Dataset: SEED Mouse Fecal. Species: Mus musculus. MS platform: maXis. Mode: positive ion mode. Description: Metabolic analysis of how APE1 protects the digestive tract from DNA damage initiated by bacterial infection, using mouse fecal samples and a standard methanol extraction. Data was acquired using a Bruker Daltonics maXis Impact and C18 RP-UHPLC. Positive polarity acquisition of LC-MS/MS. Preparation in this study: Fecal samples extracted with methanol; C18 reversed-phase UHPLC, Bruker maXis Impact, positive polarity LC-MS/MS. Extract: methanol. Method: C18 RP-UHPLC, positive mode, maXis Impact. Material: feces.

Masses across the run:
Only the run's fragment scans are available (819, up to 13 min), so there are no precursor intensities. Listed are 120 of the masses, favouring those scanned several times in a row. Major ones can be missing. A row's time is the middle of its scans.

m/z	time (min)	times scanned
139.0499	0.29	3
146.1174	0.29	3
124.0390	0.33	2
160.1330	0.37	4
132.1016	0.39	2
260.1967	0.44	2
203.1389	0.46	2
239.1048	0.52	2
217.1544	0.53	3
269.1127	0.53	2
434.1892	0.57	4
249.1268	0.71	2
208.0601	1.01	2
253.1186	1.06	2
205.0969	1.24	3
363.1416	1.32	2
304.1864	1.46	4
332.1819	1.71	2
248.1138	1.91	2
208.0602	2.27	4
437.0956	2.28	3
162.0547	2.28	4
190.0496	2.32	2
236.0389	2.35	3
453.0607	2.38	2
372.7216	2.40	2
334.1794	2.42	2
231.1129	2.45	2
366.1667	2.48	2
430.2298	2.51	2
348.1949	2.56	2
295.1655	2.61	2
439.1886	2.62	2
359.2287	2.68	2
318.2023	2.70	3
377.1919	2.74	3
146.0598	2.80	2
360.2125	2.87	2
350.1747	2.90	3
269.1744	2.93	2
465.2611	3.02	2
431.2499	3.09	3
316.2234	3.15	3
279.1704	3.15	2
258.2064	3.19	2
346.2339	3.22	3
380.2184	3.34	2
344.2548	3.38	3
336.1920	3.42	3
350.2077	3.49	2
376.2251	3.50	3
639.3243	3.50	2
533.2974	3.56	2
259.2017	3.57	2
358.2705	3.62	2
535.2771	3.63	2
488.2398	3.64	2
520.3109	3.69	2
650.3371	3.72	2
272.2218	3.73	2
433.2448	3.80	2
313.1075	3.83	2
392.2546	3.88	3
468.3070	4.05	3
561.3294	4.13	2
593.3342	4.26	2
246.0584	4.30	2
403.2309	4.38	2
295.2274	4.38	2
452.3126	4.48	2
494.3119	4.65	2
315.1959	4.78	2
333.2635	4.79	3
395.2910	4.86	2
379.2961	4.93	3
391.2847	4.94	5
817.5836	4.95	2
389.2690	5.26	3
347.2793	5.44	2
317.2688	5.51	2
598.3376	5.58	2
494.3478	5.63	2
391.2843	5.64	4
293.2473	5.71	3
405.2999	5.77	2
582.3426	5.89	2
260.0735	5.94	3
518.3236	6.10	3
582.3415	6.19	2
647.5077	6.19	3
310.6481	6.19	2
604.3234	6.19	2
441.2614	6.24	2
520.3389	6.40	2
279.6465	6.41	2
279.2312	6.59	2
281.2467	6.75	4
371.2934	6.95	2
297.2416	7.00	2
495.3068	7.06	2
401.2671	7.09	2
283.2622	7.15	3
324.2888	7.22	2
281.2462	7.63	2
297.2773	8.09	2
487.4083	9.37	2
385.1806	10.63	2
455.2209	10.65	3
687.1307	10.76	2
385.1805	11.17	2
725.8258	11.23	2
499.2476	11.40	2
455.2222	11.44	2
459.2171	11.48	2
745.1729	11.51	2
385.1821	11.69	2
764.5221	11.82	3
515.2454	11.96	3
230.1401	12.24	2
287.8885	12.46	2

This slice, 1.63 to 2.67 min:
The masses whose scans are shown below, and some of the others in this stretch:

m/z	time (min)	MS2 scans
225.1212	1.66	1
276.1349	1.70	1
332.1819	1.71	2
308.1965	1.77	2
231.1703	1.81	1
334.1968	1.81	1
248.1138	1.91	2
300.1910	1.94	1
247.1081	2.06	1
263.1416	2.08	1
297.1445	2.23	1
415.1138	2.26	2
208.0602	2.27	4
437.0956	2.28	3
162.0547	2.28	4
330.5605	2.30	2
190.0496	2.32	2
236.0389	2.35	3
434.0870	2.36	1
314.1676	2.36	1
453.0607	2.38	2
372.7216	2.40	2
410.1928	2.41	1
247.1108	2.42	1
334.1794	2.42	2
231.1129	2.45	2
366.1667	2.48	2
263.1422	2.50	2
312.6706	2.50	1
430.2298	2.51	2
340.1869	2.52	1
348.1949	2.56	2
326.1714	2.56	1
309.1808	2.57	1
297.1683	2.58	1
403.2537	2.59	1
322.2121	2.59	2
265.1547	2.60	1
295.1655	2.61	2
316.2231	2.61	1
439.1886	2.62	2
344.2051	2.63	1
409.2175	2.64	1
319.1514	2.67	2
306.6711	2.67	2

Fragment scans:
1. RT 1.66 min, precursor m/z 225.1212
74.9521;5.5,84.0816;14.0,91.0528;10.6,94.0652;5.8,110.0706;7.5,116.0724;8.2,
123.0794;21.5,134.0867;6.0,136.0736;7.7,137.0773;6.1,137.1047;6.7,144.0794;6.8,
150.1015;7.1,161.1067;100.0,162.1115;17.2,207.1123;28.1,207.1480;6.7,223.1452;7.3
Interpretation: Small ions: 161.1067 C10H13N2+, 84.0816 C5H10N+.

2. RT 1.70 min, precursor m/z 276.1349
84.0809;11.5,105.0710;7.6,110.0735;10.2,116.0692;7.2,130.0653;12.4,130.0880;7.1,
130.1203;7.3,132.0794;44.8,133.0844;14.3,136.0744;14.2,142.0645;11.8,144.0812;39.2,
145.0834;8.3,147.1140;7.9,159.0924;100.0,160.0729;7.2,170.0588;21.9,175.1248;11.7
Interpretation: [M+H]+ of C14H17N3O3; a weak lead is tryptophylalanine, CC(NC(=O)C(N)Cc1c[nH]c2ccccc12)C(=O)O or something close to it. (p = 0.64). Likely class: Carboxylic acids and derivatives.
Fragment ions: 170.0588: C11H8NO+; 159.0924: C10H11N2+; 144.0812: C10H10N+; 142.0645: C10H8N+; 136.0744: C8H10NO+; 132.0794: C9H10N+; 130.0653: C9H8N+; 84.0809: C5H10N+

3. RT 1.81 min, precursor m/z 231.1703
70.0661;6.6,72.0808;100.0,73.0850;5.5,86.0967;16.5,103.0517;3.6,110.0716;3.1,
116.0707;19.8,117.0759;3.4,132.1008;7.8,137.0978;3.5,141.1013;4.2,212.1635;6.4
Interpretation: Ion C11H23N2O3+, likely [M+H]+ of C11H22N2O3; structure open. (p = 0.97). Likely class: Carboxylic acids and derivatives.
Fragment ions: 141.1013: C7H13N2O+; 132.1008: C6H14NO2+; 116.0707: C5H10NO2+; 86.0967: C5H12N+; 72.0808: C4H10N+; 70.0661: C4H8N+

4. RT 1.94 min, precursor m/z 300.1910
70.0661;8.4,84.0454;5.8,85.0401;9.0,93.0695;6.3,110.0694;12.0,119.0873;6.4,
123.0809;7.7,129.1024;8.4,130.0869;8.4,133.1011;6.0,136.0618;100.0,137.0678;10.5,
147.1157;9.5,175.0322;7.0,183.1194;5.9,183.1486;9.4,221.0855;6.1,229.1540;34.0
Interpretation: Ion formula probably C14H26N3O4+. (p = 0.51).
Fragment ions: 229.1540: C11H21N2O3+; 183.1486: C10H19N2O+; 147.1157: C11H15+; 136.0618: C7H8N2O+•; 133.1011: C10H13+; 130.0869: C6H12NO2+; 129.1024: C6H13N2O+; 123.0809: C8H11O+; 93.0695: C7H9+; 85.0401: C3H5N2O+
Structure candidates for C14H25N3O4 [M+H]+, most likely first: Ala-Pro-Ile, CCC(C)C(NC(=O)C1CCCN1C(=O)C(C)N)C(=O)O, p=7%; Ala-Pro-Leu, CC(C)CC(NC(=O)C1CCCN1C(=O)C(C)N)C(=O)O, p=4%; other, p=89%

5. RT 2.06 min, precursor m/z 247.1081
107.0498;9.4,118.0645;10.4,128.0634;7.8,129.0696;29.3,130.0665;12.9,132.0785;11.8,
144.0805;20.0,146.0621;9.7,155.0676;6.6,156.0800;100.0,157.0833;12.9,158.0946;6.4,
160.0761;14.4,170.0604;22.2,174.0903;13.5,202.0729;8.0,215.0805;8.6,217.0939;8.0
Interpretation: Ion C13H15N2O3+, likely [M+H]+ of C13H14N2O3; structure open. (p = 0.95).
Fragment ions: 215.0805: C12H11N2O2+; 174.0903: C11H12NO+; 170.0604: C11H8NO+; 160.0761: C10H10NO+; 156.0800: C11H10N+; 144.0805: C10H10N+; 129.0696: C10H9+; 118.0645: C8H8N+; 107.0498: C7H7O+
Structure candidates for C13H14N2O3 [M+H]+, most likely first: O=C(O)C1Cc2c([nH]c3ccccc23)C(CO)N1, p=38%; 3-(2-acetyl-1H-indol-3-yl)-2-aminopropanoic acid, CC(=O)c1[nH]c2ccccc2c1CC(N)C(=O)O, p=4%; 3-(3-acetylindol-3-yl)-2-aminopropanoic acid, CC(=O)C1(CC(N)C(=O)O)C=Nc2ccccc21, p=3%; other, p=55%

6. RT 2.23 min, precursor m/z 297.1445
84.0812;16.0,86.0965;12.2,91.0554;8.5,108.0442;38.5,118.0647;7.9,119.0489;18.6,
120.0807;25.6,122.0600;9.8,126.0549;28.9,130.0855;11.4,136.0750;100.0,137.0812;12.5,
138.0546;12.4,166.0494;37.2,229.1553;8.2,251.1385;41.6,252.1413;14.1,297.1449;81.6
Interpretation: Ion C14H21N2O5+, likely [M+H]+ of C14H20N2O5; structure open. A better scan would help confirm this. (p = 0.72).
Fragment ions: 297.1449: C14H21N2O5+ precursor; 251.1385: C13H19N2O3+; 166.0494: C8H8NO3+; 138.0546: C7H8NO2+; 136.0750: C8H10NO+; 130.0855: C6H12NO2+; 126.0549: C6H8NO2+; 122.0600: C7H8NO+; 120.0807: C8H10N+; 119.0489: C8H7O+; 118.0647: C8H8N+; 108.0442: C6H6NO+; 86.0965: C5H12N+; 84.0812: C5H10N+

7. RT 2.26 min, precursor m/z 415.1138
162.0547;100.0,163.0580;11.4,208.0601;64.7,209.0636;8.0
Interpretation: The ion is C20H19N2O8+. (p = 0.98).
Fragment ions: 208.0601: C10H10NO4+; 162.0547: C9H8NO2+

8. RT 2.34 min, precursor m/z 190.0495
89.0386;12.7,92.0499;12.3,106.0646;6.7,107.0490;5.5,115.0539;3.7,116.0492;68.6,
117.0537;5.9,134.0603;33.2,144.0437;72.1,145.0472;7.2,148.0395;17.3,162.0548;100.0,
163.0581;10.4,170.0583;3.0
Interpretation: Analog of 3-Cyano-7-hydroxycoumarin (N#Cc1cc2ccc(O)cc2oc1=O); mass difference +2.0157, +H2. Likely C10H7NO3, observed as [M+H]+. Probably two more hydrogens (a reduced form); the site is not known. Treat the relationship as a lead only.
Fragment ions: 162.0548: C9H8NO2+; 144.0437: C9H6NO+; 134.0603: C8H8NO+; 116.0492: C8H6N+; 107.0490: C7H7O+; 106.0646: C7H8N+; 89.0386: C7H5+

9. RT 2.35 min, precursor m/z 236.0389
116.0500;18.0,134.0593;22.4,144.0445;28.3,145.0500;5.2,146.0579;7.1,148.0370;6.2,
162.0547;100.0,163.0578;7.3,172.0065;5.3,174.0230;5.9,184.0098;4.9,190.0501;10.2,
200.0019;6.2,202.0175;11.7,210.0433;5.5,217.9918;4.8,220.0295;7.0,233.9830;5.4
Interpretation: C8H11FNO4S+ fits the precursor's mass; [M+H]+ of C8H10FNO4S. Structure not assigned.
Fragment ions: 202.0175: C7H8NO4S+; 190.0501: C7H9FNO4+; 162.0547: C6H9FNO3+; 144.0445: C6H7FNO2+; 134.0593: C8H8NO+

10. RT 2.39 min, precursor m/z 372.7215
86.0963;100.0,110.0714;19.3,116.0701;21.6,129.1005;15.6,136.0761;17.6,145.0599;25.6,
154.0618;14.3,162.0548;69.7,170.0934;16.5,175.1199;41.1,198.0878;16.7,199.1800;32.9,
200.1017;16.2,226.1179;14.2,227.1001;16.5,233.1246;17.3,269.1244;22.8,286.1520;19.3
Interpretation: Small ions: 145.0599 C5H9N2O3+, 136.0761 C8H10NO+, 116.0701 C5H10NO2+, 86.0963 C5H12N+. Commonly read as 136.0761 (tyrosine immonium), 86.0963 (leucine or isoleucine immonium), though other structures fit.

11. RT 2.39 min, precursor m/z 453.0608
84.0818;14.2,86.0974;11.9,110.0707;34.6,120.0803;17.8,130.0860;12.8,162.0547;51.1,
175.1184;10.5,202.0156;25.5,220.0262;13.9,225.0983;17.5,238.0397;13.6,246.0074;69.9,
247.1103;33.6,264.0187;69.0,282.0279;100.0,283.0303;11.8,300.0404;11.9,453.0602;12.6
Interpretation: Small ions: 120.0803 C8H10N+, 110.0707 C5H8N3+. Commonly read as 120.0803 (phenylalanine immonium), 110.0707 (histidine immonium), though other structures fit.

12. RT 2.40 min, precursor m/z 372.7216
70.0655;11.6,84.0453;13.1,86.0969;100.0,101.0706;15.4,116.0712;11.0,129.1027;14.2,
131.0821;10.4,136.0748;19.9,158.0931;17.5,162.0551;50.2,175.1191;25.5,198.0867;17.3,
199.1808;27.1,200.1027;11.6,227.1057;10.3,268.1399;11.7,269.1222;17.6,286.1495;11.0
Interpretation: Small ions: 129.1027 C6H13N2O+, 116.0712 C5H10NO2+, 101.0706 C4H9N2O+, 86.0969 C5H12N+, 84.0453 C4H6NO+, 70.0655 C4H8N+. Commonly read as 86.0969 (leucine or isoleucine immonium), though other structures fit.

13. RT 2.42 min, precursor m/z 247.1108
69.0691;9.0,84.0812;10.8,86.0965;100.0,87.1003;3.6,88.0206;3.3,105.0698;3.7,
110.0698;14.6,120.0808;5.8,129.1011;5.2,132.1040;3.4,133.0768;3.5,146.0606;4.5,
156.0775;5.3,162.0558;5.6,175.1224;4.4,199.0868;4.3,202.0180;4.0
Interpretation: Ion formula probably C10H19N2O3S+. The call may need more than this one scan. (p = 0.50).
Fragment ions: 146.0606: C9H8NO+; 129.1011: C6H13N2O+; 120.0808: C8H10N+; 86.0965: C5H12N+; 84.0812: C5H10N+; 69.0691: C5H9+
Structure candidates for C10H18N2O3S [M+H]+, most likely first: Prolyl-Methionine, CSCCC(NC(=O)C1CCCN1)C(=O)O, p=24%; other, p=76%

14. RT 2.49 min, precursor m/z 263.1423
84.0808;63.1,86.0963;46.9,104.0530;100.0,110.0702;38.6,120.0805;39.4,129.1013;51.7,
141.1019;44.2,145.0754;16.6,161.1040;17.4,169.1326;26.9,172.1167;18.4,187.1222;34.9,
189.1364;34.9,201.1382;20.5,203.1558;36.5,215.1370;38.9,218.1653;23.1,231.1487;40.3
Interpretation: [M+H]+ of C11H22N2O3S; a weak lead is Met-Leu, CSCCC(N)C(=O)NC(CC(C)C)C(=O)O or something close to it. (p = 0.56). Likely class: Carboxylic acids and derivatives. A better scan would help confirm this.
Fragment ions: 169.1326: C9H17N2O+; 145.0754: C9H9N2+; 141.1019: C7H13N2O+; 129.1013: C6H13N2O+; 120.0805: C8H10N+; 104.0530: C4H10NS+; 86.0963: C5H12N+; 84.0808: C5H10N+

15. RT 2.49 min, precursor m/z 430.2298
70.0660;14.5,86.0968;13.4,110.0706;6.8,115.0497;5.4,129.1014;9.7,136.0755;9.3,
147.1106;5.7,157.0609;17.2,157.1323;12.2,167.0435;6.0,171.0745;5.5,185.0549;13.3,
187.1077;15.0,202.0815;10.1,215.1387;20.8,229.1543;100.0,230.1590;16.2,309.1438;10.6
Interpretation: Ion C18H32N5O7+, likely [M+H]+ of C18H31N5O7; structure open. (p = 0.78).
Fragment ions: 309.1438: C15H21N2O5+; 229.1543: C11H21N2O3+; 215.1387: C10H19N2O3+; 202.0815: C7H12N3O4+; 187.1077: C8H15N2O3+; 185.0549: C7H9N2O4+; 157.0609: C6H9N2O3+; 136.0755: C8H10NO+; 129.1014: C6H13N2O+; 115.0497: C4H7N2O2+; 110.0706: C5H8N3+; 86.0968: C5H12N+; 70.0660: C4H8N+

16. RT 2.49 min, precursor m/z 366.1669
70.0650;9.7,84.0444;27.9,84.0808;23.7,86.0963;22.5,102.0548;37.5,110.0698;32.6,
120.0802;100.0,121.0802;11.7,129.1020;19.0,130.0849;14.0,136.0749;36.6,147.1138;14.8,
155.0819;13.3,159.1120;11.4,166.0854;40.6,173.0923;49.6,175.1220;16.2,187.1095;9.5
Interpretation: [M+H]+ of C17H23N3O6; a weak lead is Ala-Phe-Glu, CC(N)C(=O)NC(Cc1ccccc1)C(=O)NC(CCC(=O)O)C(=O)O or something close to it. (p = 0.52).
Fragment ions: 175.1220: C11H15N2+; 173.0923: C7H13N2O3+; 166.0854: C9H12NO2+; 159.1120: C7H15N2O2+; 155.0819: C7H11N2O2+; 136.0749: C8H10NO+; 130.0849: C6H12NO2+; 129.1020: C6H13N2O+; 120.0802: C8H10N+; 102.0548: C4H8NO2+; 86.0963: C5H12N+; 84.0808: C5H10N+; 84.0444: C4H6NO+; 70.0650: C4H8N+

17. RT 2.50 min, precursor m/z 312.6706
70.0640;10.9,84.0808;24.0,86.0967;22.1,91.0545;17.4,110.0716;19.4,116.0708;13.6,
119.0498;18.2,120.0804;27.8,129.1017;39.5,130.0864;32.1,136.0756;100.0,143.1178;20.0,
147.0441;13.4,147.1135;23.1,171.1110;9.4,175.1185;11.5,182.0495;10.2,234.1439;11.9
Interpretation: Small ions: 91.0545 C7H7+, 86.0967 C5H12N+, 84.0808 C5H10N+, 70.0640 C4H8N+. Commonly read as 91.0545 (benzyl or tropylium), 86.0967 (leucine or isoleucine immonium), 84.0808 (lysine or pipecolate immonium), though other structures fit.

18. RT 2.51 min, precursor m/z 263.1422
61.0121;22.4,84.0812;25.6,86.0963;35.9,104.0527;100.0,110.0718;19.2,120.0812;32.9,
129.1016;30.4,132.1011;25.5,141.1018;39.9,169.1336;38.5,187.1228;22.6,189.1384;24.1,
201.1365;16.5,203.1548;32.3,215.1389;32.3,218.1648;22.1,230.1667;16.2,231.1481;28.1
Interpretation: [M+H]+ of C11H22N2O3S; a weak lead is Met-Leu, CSCCC(N)C(=O)NC(CC(C)C)C(=O)O or something close to it. (p = 0.56). Likely class: Carboxylic acids and derivatives. A better scan would help confirm this.
Fragment ions: 215.1389: C10H19N2O3+; 169.1336: C9H17N2O+; 141.1018: C7H13N2O+; 132.1011: C6H14NO2+; 129.1016: C6H13N2O+; 120.0812: C8H10N+; 104.0527: C4H10NS+; 86.0963: C5H12N+; 84.0812: C5H10N+

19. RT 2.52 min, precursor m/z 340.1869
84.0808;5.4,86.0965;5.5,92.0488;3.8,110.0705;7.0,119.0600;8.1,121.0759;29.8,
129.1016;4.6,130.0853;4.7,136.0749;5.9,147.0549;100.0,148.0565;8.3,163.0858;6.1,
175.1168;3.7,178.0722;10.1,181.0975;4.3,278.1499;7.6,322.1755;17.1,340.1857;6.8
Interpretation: Ion formula probably C16H26N3O5+. A better scan would help confirm this. (p = 0.74).
Fragment ions: 340.1857: C16H26N3O5+ precursor; 322.1755: C16H24N3O4+; 278.1499: C14H20N3O3+; 181.0975: C9H13N2O2+; 178.0722: C9H10N2O2+•; 163.0858: C9H11N2O+; 147.0549: C8H7N2O+; 136.0749: C8H10NO+; 130.0853: C6H12NO2+; 129.1016: C6H13N2O+; 121.0759: C7H9N2+; 119.0600: C7H7N2+; 110.0705: C5H8N3+; 86.0965: C5H12N+; 84.0808: C5H10N+

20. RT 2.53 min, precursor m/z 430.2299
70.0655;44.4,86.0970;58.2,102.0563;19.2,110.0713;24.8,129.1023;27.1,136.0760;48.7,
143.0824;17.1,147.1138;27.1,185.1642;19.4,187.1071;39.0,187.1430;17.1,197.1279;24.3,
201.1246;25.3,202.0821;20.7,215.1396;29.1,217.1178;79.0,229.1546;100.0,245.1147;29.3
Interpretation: Ion formula probably C18H32N5O7+. (p = 0.66).
Fragment ions: 229.1546: C11H21N2O3+; 217.1178: C9H17N2O4+; 215.1396: C10H19N2O3+; 202.0821: C7H12N3O4+; 201.1246: C12H15N3+•; 197.1279: C10H17N2O2+; 187.1430: C9H19N2O2+; 187.1071: C8H15N2O3+; 185.1642: C10H21N2O+; 136.0760: C8H10NO+; 129.1023: C6H13N2O+; 110.0713: C5H8N3+; 86.0970: C5H12N+; 70.0655: C4H8N+

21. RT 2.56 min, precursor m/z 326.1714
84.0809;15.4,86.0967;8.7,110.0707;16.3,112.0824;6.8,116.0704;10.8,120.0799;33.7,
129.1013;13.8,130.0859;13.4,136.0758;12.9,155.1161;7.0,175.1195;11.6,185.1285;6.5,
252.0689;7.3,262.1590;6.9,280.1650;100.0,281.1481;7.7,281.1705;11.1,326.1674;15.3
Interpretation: Ion formula probably C15H24N3O5+. (p = 0.66). Likely class: Carboxylic acids and derivatives.
Fragment ions: 326.1674: C15H24N3O5+ precursor; 281.1481: C14H21N2O4+; 280.1650: C14H22N3O3+; 185.1285: C9H17N2O2+; 136.0758: C8H10NO+; 130.0859: C6H12NO2+; 129.1013: C6H13N2O+; 120.0799: C8H10N+; 116.0704: C5H10NO2+; 110.0707: C5H8N3+; 86.0967: C5H12N+; 84.0809: C5H10N+

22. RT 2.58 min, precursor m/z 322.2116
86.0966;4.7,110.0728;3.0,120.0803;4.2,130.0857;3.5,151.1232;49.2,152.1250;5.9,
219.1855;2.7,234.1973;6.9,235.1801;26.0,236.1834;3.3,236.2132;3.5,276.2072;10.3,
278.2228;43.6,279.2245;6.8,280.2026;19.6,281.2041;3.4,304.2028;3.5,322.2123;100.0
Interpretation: Ion formula probably C17H28N3O3+. A better scan would help confirm this. (p = 0.85).
Fragment ions: 322.2123: C17H28N3O3+ precursor; 304.2028: C17H26N3O2+; 278.2228: C16H28N3O+; 276.2072: C16H26N3O+; 235.1801: C14H23N2O+; 219.1855: C14H23N2+; 151.1232: C9H15N2+; 130.0857: C6H12NO2+; 120.0803: C8H10N+; 86.0966: C5H12N+

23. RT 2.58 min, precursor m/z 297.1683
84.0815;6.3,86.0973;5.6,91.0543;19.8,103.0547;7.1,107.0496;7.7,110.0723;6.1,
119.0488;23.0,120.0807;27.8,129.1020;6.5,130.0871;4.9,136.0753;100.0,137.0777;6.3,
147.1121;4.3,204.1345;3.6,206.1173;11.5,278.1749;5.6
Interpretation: Small ions: 120.0807 C8H10N+, 107.0496 C7H7O+, 103.0547 C8H7+, 91.0543 C7H7+, 86.0973 C5H12N+, 84.0815 C5H10N+. Commonly read as 120.0807 (phenylalanine immonium), 91.0543 (benzyl or tropylium), though other structures fit.

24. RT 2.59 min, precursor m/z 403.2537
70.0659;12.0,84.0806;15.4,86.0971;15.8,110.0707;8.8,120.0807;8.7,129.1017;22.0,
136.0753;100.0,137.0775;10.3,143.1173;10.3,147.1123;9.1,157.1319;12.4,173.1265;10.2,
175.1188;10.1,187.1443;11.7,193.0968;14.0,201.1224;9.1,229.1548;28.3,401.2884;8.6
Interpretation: Ion C18H35N4O6+, likely [M+H]+ of C18H34N4O6; structure open. (p = 0.83). Likely class: Polypeptides. A better scan would help confirm this.
Fragment ions: 229.1548: C11H21N2O3+; 201.1224: C9H17N2O3+; 193.0968: C10H13N2O2+; 187.1443: C9H19N2O2+; 175.1188: C6H15N4O2+; 147.1123: C6H15N2O2+; 143.1173: C7H15N2O+; 136.0753: C8H10NO+; 129.1017: C6H13N2O+; 120.0807: C8H10N+; 110.0707: C5H8N3+; 86.0971: C5H12N+; 84.0806: C5H10N+; 70.0659: C4H8N+

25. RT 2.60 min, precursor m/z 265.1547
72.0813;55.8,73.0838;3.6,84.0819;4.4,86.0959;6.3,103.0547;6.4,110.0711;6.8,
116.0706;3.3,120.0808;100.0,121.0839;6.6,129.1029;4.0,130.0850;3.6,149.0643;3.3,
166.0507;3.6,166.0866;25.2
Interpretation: Ion C14H21N2O3+, likely [M+H]+ of C14H20N2O3; structure open. (p = 0.96). Likely class: Carboxylic acids and derivatives.
Fragment ions: 166.0866: C9H12NO2+; 120.0808: C8H10N+; 103.0547: C8H7+; 86.0959: C5H12N+; 72.0813: C4H10N+
Structure candidates for C14H20N2O3 [M+H]+, most likely first: Valylphenylalanine, CC(C)C(N)C(=O)NC(Cc1ccccc1)C(=O)O, p=10%; other, p=90%

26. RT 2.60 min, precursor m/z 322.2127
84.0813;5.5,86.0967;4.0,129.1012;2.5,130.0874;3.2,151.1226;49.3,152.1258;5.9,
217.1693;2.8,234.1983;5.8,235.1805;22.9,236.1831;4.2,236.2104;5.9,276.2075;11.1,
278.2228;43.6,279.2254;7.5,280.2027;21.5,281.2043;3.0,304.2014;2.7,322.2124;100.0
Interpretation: Ion formula probably C17H28N3O3+. A better scan would help confirm this. (p = 0.88).
Fragment ions: 322.2124: C17H28N3O3+ precursor; 304.2014: C17H26N3O2+; 278.2228: C16H28N3O+; 276.2075: C16H26N3O+; 236.2104: C14H26N3+; 235.1805: C14H23N2O+; 234.1983: C16H26O+•; 217.1693: C14H21N2+; 151.1226: C9H15N2+; 129.1012: C6H13N2O+; 86.0967: C5H12N+; 84.0813: C5H10N+

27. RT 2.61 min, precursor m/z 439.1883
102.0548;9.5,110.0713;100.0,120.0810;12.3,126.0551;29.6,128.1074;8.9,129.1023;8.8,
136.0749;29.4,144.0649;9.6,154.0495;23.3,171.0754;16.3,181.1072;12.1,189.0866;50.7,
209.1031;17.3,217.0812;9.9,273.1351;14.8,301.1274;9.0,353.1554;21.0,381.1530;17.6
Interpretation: Small ions: 171.0754 C7H11N2O3+, 144.0649 C6H10NO3+, 129.1023 C6H13N2O+, 128.1074 C7H14NO+, 126.0551 C6H8NO2+, 120.0810 C8H10N+, 102.0548 C4H8NO2+.

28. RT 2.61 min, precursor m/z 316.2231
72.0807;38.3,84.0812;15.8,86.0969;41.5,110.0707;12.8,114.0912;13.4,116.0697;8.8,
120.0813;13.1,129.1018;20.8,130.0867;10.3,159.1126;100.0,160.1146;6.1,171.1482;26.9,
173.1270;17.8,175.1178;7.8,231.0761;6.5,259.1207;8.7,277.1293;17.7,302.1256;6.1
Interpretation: Ion C15H30N3O4+, likely [M+H]+ of C15H29N3O4; structure open. (p = 0.85).
Fragment ions: 173.1270: C8H17N2O2+; 171.1482: C9H19N2O+; 159.1126: C7H15N2O2+; 130.0867: C6H12NO2+; 129.1018: C6H13N2O+; 120.0813: C8H10N+; 116.0697: C5H10NO2+; 114.0912: C6H12NO+; 110.0707: C5H8N3+; 86.0969: C5H12N+; 84.0812: C5H10N+; 72.0807: C4H10N+

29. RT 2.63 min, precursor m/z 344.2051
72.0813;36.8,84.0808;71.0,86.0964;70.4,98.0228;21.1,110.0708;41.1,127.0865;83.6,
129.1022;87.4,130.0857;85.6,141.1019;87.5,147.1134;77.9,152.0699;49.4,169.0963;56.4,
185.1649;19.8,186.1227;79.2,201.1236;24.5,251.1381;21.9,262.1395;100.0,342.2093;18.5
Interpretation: Ion formula probably C17H30NO6+. The call may need more than this one scan. Some main peaks are unassigned, so the spectrum may be mixed.

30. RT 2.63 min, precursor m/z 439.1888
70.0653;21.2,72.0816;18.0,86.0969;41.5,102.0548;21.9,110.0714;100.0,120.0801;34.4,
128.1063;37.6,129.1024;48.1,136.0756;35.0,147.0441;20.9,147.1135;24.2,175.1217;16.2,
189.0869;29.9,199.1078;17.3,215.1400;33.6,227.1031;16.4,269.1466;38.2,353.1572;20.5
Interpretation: Small ions: 129.1024 C6H13N2O+, 120.0801 C8H10N+, 102.0548 C4H8NO2+, 86.0969 C5H12N+, 72.0816 C4H10N+, 70.0653 C4H8N+. Commonly read as 120.0801 (phenylalanine immonium), 86.0969 (leucine or isoleucine immonium), 70.0653 (proline immonium), though other structures fit.

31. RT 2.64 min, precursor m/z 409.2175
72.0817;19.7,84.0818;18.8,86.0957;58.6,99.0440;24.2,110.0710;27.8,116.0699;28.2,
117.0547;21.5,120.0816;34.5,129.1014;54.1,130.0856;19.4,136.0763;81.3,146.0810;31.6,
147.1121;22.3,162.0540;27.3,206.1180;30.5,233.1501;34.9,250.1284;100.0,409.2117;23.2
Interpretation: Ion C17H33N2O9+, likely [M+H]+ of C17H32N2O9; structure open. A better scan would help confirm this. (p = 0.81).
Fragment ions: 250.1284: C10H20NO6+; 233.1501: C10H21N2O4+; 206.1180: C12H16NO2+; 162.0540: C9H8NO2+; 147.1121: C6H15N2O2+; 146.0810: C6H12NO3+; 136.0763: C8H10NO+; 130.0856: C6H12NO2+; 129.1014: C6H13N2O+; 117.0547: C5H9O3+; 116.0699: C5H10NO2+; 99.0440: C5H7O2+; 86.0957: C5H12N+; 72.0817: C4H10N+

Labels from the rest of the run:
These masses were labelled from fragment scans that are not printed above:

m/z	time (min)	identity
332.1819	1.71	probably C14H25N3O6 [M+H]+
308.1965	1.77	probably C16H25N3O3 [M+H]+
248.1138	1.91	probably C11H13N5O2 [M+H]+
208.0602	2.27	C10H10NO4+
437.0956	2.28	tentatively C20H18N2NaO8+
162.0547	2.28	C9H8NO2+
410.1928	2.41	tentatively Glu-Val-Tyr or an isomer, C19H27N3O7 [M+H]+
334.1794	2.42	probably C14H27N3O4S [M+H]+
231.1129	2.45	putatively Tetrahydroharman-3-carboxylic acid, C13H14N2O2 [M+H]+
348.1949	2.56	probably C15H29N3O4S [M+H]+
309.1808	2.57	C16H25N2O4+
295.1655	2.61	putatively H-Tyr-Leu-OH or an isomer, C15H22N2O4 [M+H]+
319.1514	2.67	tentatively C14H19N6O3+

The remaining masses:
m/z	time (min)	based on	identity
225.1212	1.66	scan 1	unlabelled
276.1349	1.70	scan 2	tentatively tryptophylalanine or an isomer, C14H17N3O3 [M+H]+
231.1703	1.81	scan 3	probably C11H22N2O3 [M+H]+
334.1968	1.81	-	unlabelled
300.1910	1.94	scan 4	tentatively C14H26N3O4+
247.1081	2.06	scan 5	probably C13H14N2O3 [M+H]+
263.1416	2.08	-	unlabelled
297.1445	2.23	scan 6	probably C14H20N2O5 [M+H]+
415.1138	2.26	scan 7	C20H19N2O8+
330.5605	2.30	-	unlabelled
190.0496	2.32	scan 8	probably C10H7NO3 [M+H]+
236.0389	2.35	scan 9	probably C8H10FNO4S [M+H]+
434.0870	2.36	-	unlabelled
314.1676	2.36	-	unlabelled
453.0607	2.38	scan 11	unlabelled
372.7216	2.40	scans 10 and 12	unlabelled
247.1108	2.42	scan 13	tentatively C10H19N2O3S+
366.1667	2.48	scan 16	tentatively Ala-Phe-Glu or an isomer, C17H23N3O6 [M+H]+
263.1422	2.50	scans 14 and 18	tentatively Met-Leu or an isomer, C11H22N2O3S [M+H]+
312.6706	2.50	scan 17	unlabelled
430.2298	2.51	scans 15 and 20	probably C18H31N5O7 [M+H]+
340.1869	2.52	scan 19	tentatively C16H26N3O5+
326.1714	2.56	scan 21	tentatively C15H24N3O5+
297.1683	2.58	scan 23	unlabelled
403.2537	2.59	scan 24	probably C18H34N4O6 [M+H]+
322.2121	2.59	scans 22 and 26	tentatively C17H28N3O3+
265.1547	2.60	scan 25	probably C14H20N2O3 [M+H]+
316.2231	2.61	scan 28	probably C15H29N3O4 [M+H]+
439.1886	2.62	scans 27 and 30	unlabelled
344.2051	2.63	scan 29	tentatively C17H30NO6+ (the spectrum may be mixed)
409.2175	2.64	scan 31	probably C17H32N2O9 [M+H]+
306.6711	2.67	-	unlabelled